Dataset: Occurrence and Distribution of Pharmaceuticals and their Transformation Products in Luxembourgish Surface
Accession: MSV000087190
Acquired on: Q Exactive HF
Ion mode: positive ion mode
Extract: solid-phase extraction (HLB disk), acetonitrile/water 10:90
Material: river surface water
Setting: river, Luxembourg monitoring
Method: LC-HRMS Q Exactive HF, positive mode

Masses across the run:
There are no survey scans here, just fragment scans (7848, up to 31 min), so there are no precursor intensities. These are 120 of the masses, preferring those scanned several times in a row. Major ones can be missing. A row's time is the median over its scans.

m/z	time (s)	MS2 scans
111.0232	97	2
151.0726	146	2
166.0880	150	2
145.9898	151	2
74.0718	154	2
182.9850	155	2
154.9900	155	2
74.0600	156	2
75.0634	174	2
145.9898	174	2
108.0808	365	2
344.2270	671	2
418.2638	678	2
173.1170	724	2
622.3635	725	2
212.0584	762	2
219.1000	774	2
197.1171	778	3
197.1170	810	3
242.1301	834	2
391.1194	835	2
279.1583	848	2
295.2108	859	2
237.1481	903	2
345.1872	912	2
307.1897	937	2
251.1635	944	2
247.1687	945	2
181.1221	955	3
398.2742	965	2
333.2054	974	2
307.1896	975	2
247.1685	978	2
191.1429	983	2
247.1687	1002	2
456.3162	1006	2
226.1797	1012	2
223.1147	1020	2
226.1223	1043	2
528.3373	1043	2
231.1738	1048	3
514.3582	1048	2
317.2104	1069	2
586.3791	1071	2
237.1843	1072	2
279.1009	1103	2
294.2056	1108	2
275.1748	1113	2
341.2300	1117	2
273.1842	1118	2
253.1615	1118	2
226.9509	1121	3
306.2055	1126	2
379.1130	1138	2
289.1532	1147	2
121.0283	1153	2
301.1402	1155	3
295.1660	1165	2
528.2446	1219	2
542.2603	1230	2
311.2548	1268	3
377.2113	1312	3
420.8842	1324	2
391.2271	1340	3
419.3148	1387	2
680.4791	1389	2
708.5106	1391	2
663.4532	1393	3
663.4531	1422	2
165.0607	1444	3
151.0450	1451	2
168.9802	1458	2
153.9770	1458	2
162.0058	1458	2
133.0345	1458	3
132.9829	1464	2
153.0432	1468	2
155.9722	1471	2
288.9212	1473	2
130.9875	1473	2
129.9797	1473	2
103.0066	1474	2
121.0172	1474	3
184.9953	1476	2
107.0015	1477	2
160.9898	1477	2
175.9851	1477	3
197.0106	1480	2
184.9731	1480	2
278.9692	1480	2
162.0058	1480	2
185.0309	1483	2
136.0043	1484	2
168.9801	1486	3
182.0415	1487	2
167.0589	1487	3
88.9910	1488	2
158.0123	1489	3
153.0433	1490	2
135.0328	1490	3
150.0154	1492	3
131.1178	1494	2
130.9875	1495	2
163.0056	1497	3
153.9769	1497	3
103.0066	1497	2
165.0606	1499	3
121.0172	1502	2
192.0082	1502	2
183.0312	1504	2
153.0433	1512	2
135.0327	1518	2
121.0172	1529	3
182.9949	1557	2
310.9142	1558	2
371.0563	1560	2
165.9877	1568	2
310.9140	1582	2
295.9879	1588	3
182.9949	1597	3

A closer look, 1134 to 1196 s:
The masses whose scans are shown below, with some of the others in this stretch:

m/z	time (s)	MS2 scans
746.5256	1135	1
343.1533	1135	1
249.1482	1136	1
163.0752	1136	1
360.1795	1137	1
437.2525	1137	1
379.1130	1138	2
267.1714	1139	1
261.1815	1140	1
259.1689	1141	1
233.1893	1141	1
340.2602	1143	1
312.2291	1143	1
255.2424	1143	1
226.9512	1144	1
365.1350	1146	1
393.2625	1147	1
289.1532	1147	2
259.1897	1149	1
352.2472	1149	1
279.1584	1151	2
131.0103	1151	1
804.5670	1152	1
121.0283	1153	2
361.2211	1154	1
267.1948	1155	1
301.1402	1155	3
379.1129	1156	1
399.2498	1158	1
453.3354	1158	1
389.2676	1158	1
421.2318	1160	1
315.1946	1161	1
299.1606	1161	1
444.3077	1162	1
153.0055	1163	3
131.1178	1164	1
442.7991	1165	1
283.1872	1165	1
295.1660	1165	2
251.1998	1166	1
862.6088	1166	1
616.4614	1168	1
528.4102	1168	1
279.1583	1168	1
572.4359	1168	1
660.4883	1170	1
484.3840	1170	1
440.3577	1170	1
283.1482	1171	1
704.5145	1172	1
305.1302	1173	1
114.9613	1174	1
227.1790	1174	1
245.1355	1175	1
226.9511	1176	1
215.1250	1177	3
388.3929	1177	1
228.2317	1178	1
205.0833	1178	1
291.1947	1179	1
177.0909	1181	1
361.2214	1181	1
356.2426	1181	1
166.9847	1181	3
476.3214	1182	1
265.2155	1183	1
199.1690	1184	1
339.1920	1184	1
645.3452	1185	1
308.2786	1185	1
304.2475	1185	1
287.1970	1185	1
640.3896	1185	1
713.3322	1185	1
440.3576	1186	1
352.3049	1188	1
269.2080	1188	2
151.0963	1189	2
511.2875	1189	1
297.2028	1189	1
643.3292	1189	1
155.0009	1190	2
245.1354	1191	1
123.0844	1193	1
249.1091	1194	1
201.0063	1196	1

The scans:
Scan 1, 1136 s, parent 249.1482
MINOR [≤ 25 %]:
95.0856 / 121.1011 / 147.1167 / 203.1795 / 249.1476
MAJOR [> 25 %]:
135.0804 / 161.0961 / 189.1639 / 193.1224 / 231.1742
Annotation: Fragments: 193.1224 C12H17O2+, 161.0961 C11H13O+, 147.1167 C11H15+, 135.0804 C9H11O+, 121.1011 C9H13+, 95.0856 C7H11+. Likely formula C15H20O3 ([M+H]+, ion C15H21O3+). Estimated probability 0.84.

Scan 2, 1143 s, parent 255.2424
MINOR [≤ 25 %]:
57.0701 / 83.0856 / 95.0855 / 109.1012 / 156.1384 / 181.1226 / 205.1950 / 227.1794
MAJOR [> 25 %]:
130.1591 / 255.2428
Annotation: Assigned product ions: 156.1384 C9H18NO+, 130.1591 C8H20N+, 57.0701 C4H9+. Likely formula C15H30N2O ([M+H]+, ion C15H31N2O+). Estimated probability 0.95.
Structure candidates for C15H30N2O [M+H]+, most likely first:
- 1,1-dibutyl-3-cyclohexylurea, CCCCN(CCCC)C(=O)NC1CCCCC1 (0.32)
- 3-cyclohexyl-1,1-bis(2-methylpropyl)urea, CC(C)CN(CC(C)C)C(=O)NC1CCCCC1 (0.17)
- something else (0.51)

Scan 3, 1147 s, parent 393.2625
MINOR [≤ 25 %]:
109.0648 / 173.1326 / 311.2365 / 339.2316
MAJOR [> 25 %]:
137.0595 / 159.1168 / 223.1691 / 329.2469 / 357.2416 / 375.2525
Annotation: Ion formula C23H37O5+; adduct and structure open. Estimated probability 0.99.

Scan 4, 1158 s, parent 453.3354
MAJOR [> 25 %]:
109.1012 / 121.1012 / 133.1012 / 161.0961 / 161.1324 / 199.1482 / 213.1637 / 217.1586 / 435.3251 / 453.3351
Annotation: Assigned ions: 217.1586 C15H21O+, 213.1637 C16H21+, 199.1482 C15H19+, 109.1012 C8H13+. Ion formula C30H45O3+; adduct and structure open. Estimated probability 1.00.

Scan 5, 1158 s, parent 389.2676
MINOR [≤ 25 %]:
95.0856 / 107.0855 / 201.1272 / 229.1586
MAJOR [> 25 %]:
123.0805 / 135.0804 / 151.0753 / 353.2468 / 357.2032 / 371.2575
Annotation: Fragment formulas: 371.2575 C24H35O3+, 135.0804 C9H11O+. Ion formula C24H37O4+; adduct and structure open. Estimated probability 1.00.

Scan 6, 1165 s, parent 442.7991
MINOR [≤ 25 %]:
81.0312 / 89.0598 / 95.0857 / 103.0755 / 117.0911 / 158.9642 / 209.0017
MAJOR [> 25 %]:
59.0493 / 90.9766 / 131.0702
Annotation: By mass alone: 95.0857 C7H11+, 89.0598 C4H9O2+, 59.0493 C3H7O+.

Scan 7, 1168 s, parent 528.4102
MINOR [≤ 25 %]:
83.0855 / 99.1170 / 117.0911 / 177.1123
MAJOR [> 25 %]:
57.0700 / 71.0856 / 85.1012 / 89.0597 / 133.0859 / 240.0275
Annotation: Assigned ions: 133.0859 C6H13O3+, 89.0597 C4H9O2+. [M+NH4]+ of C26H54O9; a weak lead is CCCCCCCCCCOCCOCCOCCOCCOCCOCCOCCOCCO or something close to it. Estimated probability 0.69.

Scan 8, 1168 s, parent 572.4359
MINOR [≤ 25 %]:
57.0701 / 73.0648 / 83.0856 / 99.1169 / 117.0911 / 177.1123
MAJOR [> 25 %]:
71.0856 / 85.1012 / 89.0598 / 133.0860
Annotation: Peaks explained: 133.0860 C6H13O3+, 89.0598 C4H9O2+. [M+NH4]+ of C28H58O10; a weak lead is CCCCCCCCCCOCCOCCOCCOCCOCCOCCOCCOCCOCCO or something close to it. Estimated probability 0.54.

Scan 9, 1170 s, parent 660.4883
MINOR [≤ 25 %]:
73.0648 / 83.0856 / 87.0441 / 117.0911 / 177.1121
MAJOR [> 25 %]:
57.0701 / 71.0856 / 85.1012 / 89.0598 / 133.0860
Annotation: Assigned product ions: 177.1121 C8H17O4+, 133.0860 C6H13O3+, 89.0598 C4H9O2+, 85.1012 C6H13+, 71.0856 C5H11+, 57.0701 C4H9+. [M+NH4]+ of C32H66O12; a weak lead is CCCCCCCCCCOCCOCCOCCOCCOCCOCCOCCOCCOCCOCCOCCO or something close to it. Estimated probability 0.61. Likely class: Organooxygen compounds.

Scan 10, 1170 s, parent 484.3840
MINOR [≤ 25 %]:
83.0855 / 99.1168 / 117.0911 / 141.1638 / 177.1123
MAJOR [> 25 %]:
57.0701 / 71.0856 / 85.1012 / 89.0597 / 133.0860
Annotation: Assigned ions: 133.0860 C6H13O3+, 89.0597 C4H9O2+, 85.1012 C6H13+, 71.0856 C5H11+. [M+NH4]+ of C24H50O8; a weak lead is CCCCCCCCCCOCCOCCOCCOCCOCCOCCOCCO or something close to it. Estimated probability 0.67.

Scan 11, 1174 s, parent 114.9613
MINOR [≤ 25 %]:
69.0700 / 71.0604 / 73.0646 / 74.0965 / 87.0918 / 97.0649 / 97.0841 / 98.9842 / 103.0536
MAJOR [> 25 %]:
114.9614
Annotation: No annotation.

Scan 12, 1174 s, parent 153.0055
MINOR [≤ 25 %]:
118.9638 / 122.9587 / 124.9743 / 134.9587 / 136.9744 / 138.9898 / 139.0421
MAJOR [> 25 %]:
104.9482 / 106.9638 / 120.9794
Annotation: Reads as inorganic or metal-containing ion. Estimated probability 0.80.

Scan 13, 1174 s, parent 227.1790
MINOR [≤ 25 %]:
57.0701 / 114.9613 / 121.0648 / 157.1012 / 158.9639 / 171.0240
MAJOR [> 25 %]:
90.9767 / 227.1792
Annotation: Ion formula C17H23+; adduct and structure open. This scan alone may not settle the call.

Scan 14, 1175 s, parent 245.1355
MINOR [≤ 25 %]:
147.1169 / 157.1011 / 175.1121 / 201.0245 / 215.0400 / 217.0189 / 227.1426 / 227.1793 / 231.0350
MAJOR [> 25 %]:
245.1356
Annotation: By mass alone: 157.1011 C12H13+, 147.1169 C11H15+.

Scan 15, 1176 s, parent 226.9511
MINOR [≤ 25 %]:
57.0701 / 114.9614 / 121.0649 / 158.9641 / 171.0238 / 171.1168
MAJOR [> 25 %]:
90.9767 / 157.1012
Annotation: Reads as salt cluster ion. Estimated probability 0.97.

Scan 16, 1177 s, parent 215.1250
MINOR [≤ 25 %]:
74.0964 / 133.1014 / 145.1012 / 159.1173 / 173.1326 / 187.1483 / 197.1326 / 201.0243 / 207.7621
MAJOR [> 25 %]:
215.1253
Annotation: By mass alone: 74.0964 C4H12N+.

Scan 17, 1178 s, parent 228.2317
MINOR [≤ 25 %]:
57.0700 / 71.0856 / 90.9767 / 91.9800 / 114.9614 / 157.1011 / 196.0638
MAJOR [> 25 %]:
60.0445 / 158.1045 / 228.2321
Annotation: Peaks explained: 71.0856 C5H11+, 60.0445 C2H6NO+, 57.0700 C4H9+. Likely formula C14H29NO ([M+H]+, ion C14H30NO+).

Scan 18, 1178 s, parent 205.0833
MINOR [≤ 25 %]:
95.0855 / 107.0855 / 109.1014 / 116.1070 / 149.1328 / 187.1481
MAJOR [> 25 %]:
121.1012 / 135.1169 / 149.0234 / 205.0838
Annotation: Tentative composition C10H14NaO3+. The call may need more than this one scan.

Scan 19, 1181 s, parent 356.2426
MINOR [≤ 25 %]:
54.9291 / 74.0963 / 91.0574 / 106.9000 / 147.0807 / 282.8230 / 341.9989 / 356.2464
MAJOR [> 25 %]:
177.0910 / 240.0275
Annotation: Tentatively Piperonyl butoxide, CCCCOCCOCCOCc1cc2c(cc1CCC)OCO2 (C19H30O5, [M+NH4]+). This scan alone may not settle the call. Estimated probability 0.64.
Structure candidates for C19H30O5 [M+NH4]+, most likely first:
- Piperonyl butoxide, CCCCOCCOCCOCc1cc2c(cc1CCC)OCO2 (0.64)
- something else (0.36)

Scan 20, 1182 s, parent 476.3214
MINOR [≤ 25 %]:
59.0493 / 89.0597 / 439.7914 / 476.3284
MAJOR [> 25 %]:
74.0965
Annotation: Tentative composition C22H47NNaO8+. Another ion of the same compound would help confirm this. Estimated probability 0.62.

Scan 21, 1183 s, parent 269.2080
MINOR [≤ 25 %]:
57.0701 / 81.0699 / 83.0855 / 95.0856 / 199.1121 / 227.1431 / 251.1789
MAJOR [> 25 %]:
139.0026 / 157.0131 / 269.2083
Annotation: Ion formula C14H30NaO3+; adduct and structure open. Another ion of the same compound would help confirm this.

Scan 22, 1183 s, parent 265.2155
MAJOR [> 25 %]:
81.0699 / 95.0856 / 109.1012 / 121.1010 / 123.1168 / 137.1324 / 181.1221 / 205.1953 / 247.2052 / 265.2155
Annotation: Assigned ions: 123.1168 C9H15+, 109.1012 C8H13+, 95.0856 C7H11+. Ion formula C17H29O2+; adduct and structure open. Estimated probability 1.00.

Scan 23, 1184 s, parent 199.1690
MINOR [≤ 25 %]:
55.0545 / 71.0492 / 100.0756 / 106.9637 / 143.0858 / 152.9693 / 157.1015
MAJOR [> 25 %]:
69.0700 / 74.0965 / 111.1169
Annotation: Peaks explained: 111.1169 C8H15+, 71.0492 C4H7O+, 69.0700 C5H9+, 55.0545 C4H7+. Likely formula C12H22O2 ([M+H]+, ion C12H23O2+). Estimated probability 0.92.

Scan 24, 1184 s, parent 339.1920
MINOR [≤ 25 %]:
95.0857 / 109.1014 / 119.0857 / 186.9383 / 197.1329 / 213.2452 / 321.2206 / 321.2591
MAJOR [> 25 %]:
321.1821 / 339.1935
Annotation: Tentative composition C20H28NaO3+. This scan alone may not settle the call. Estimated probability 0.87.
Structure candidates for C20H28O3 [M+Na]+, most likely first:
- CC(C)(O)c1ccc2c(c1)CCC1C(C)(C(=O)O)CCCC21C (0.14)
- Pisiferic acid, CC(C)c1cc2c(cc1O)C1(C(=O)O)CCCC(C)(C)C1CC2 (0.09)
- something else (0.77)

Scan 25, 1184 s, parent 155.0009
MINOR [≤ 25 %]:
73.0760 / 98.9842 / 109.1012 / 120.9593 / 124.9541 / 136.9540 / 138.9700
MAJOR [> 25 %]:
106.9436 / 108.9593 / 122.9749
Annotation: Precursor loses CH4O to 122.9749, C2H6O to 108.9593.

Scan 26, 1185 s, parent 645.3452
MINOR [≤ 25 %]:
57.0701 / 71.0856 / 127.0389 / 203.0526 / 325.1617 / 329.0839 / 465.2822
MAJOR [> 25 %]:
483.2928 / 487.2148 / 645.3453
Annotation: Assigned product ions: 487.2148 C21H36NaO11+, 465.2822 C24H42NaO7+, 329.0839 C12H18NaO9+, 325.1617 C15H26NaO6+, 203.0526 C6H12NaO6+, 71.0856 C5H11+. Likely formula C30H54O13 ([M+Na]+, ion C30H54NaO13+). Estimated probability 0.99.

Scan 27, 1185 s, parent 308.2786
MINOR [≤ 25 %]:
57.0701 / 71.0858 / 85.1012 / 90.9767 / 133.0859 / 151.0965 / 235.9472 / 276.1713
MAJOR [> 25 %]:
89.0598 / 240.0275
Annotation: By mass alone: 89.0598 C4H9O2+, 85.1012 C6H13+.

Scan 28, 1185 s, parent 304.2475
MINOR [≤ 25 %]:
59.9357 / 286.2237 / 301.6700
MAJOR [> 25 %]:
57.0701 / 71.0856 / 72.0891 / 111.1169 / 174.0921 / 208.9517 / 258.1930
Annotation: Ion formula C16H34NO4+; adduct and structure open. This scan alone may not settle the call.

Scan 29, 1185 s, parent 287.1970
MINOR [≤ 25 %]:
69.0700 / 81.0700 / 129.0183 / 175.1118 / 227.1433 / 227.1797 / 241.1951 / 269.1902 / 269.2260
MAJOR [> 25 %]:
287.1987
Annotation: Ion formula C17H28NaO2+; adduct and structure open. Another ion of the same compound would help confirm this. Estimated probability 0.91.

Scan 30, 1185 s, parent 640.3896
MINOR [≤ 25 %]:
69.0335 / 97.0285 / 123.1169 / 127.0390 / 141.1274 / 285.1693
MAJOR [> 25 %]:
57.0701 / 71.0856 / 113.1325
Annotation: Elutes with scan 26, and together they fit one molecule, C30H54O13, as [M+Na]+ there and [M+NH4]+ here. So this ion is probably C30H58NO13+.

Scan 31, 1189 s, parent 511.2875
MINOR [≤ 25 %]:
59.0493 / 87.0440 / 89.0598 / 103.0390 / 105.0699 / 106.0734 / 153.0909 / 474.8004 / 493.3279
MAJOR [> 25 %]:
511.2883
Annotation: By mass alone: 105.0699 C8H9+, 103.0390 C4H7O3+, 89.0598 C4H9O2+, 87.0440 C4H7O2+, 59.0493 C3H7O+.

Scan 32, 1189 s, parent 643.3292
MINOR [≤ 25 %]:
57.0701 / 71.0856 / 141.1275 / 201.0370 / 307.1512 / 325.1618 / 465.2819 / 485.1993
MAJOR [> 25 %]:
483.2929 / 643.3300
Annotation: By mass alone: 71.0856 C5H11+, 57.0701 C4H9+.

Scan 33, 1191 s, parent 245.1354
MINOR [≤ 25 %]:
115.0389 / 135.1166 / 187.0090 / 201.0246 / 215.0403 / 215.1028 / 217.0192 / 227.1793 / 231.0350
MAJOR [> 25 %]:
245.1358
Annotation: By mass alone: 135.1166 C10H15+.

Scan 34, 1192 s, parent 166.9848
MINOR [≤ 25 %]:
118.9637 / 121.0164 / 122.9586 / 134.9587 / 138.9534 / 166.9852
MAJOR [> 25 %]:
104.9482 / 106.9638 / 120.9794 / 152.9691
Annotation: Reads as inorganic or metal-containing ion. Estimated probability 0.80.

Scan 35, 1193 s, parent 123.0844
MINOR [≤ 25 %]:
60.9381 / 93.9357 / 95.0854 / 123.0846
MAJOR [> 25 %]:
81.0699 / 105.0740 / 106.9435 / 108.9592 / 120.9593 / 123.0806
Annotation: Reads as inorganic or metal-containing ion. This scan alone may not settle the call. Estimated probability 0.78.

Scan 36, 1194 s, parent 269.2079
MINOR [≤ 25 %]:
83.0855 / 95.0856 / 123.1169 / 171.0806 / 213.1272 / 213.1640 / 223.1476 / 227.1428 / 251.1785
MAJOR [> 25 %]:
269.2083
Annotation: Ion formula C14H30NaO3+; adduct and structure open. Another ion of the same compound would help confirm this.

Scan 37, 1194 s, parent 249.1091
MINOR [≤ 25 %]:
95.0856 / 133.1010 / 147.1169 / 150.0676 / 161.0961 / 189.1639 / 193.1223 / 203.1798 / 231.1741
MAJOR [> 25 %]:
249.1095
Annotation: By mass alone: 147.1169 C11H15+, 133.1010 C10H13+, 95.0856 C7H11+.

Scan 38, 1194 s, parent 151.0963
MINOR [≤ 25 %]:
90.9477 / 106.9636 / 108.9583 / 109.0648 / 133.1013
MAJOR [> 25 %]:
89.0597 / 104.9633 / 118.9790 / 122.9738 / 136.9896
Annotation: Likely formula C6H14O4 ([M+H]+, ion C6H15O4+). Some main peaks are unassigned, so the spectrum may be mixed.

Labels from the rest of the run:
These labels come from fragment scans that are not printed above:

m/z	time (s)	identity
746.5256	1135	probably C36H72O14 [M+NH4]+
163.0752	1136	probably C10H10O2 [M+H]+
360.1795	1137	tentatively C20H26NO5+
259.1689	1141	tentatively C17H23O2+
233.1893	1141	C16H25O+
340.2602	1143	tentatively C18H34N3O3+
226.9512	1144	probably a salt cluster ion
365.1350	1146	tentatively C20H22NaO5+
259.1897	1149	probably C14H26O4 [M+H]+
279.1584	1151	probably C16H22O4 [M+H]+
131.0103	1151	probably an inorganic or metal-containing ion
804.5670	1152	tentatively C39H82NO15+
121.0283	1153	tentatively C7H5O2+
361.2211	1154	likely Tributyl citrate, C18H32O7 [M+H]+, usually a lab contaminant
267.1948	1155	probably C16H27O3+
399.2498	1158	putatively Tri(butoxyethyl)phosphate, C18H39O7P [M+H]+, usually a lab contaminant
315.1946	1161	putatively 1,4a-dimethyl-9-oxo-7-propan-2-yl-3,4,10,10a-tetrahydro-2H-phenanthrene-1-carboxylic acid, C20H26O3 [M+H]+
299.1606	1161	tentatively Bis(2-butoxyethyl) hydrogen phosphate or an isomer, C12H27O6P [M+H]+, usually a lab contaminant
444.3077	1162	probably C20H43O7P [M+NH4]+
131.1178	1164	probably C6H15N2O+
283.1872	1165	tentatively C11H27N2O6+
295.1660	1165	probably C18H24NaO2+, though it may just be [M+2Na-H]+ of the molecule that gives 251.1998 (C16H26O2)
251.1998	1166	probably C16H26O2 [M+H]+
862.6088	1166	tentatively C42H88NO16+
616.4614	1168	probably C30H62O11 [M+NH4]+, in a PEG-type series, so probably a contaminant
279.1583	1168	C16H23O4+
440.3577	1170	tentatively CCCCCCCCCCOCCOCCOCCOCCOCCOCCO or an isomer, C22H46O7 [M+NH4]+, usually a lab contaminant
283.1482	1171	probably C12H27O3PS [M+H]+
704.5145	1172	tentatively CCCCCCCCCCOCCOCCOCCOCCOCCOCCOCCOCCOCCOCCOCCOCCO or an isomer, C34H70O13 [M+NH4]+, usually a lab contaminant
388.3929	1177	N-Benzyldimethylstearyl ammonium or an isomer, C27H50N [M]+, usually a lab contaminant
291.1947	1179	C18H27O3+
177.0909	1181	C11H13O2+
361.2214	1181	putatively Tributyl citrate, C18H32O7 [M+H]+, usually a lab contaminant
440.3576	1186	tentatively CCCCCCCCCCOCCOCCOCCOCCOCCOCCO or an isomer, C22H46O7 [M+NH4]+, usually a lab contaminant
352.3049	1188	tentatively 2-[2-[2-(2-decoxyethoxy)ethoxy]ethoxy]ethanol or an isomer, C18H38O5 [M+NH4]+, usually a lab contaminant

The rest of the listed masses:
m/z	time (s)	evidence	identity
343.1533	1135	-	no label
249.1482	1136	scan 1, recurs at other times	probably C15H20O3 [M+H]+ (perhaps background, or a peak's tail)
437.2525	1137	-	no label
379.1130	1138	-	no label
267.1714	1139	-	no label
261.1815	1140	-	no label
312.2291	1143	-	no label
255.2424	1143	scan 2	probably C15H30N2O [M+H]+
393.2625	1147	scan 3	C23H37O5+
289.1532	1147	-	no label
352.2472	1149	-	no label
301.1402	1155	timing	probably [M+Na]+ of the molecule that gives 279.1584 (C16H22O4)
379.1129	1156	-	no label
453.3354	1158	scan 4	C30H45O3+
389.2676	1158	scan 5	C24H37O4+
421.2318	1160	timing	probably [M+Na]+ of the molecule that gives 399.2498 (putatively Tri(butoxyethyl)phosphate), usually a lab contaminant
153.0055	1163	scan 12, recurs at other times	probably an inorganic or metal-containing ion (perhaps background, or a peak's tail)
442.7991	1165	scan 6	no label
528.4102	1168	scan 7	tentatively CCCCCCCCCCOCCOCCOCCOCCOCCOCCOCCOCCO or an isomer, C26H54O9 [M+NH4]+, usually a lab contaminant
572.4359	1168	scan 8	tentatively CCCCCCCCCCOCCOCCOCCOCCOCCOCCOCCOCCOCCO or an isomer, C28H58O10 [M+NH4]+, usually a lab contaminant
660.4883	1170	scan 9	tentatively CCCCCCCCCCOCCOCCOCCOCCOCCOCCOCCOCCOCCOCCOCCO or an isomer, C32H66O12 [M+NH4]+, usually a lab contaminant
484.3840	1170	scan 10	tentatively CCCCCCCCCCOCCOCCOCCOCCOCCOCCOCCO or an isomer, C24H50O8 [M+NH4]+, usually a lab contaminant
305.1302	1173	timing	probably [M+Na]+ of the molecule that gives 283.1482 (C12H27O3PS)
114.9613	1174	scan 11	no label
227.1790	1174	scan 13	probably C17H23+
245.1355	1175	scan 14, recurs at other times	no label (perhaps background, or a peak's tail)
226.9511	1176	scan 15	probably a salt cluster ion
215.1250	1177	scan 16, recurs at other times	no label (perhaps background, or a peak's tail)
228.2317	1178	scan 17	probably C14H29NO [M+H]+
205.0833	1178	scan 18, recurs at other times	tentatively C10H14NaO3+ (perhaps background, or a peak's tail)
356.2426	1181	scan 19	tentatively Piperonyl butoxide, C19H30O5 [M+NH4]+
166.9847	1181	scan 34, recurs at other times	probably an inorganic or metal-containing ion (perhaps background, or a peak's tail)
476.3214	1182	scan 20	tentatively C22H47NNaO8+
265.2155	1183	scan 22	C17H29O2+
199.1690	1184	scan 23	probably C12H22O2 [M+H]+
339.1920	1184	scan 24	tentatively C20H28NaO3+
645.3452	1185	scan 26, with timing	probably [M+Na]+ of the molecule that gives 640.3896 (C30H54O13)
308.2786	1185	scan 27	no label
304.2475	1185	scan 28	probably C16H34NO4+
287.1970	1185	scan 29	probably C17H28NaO2+
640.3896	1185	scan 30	probably C30H54O13 [M+NH4]+
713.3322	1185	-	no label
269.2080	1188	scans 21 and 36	probably C14H30NaO3+
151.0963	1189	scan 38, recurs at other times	probably C6H14O4 [M+H]+ (the spectrum may be mixed) (perhaps background, or a peak's tail)
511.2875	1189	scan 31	no label
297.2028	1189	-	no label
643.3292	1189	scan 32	no label
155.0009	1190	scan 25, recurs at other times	no label (perhaps background, or a peak's tail)
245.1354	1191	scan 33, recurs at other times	no label (perhaps background, or a peak's tail)
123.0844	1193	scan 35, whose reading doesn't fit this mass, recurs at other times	no label (perhaps background, or a peak's tail)
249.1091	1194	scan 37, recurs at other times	no label (perhaps background, or a peak's tail)
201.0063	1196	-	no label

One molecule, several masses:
- At 1151 s, 2 masses probably come from one molecule, C16H22O4: 279.1584 [M+H]+ and 301.1402 [M+Na]+.
- At 1158 s, 2 masses probably come from one molecule, putatively Tri(butoxyethyl)phosphate (C18H39O7P), usually a lab contaminant: 399.2498 [M+H]+ and 421.2318 [M+Na]+.
- At 1171 s, 2 masses probably come from one molecule, C12H27O3PS: 283.1482 [M+H]+ and 305.1302 [M+Na]+.
- At 1185 s, 2 masses probably come from one molecule, C30H54O13: 640.3896 [M+NH4]+ and 645.3452 [M+Na]+.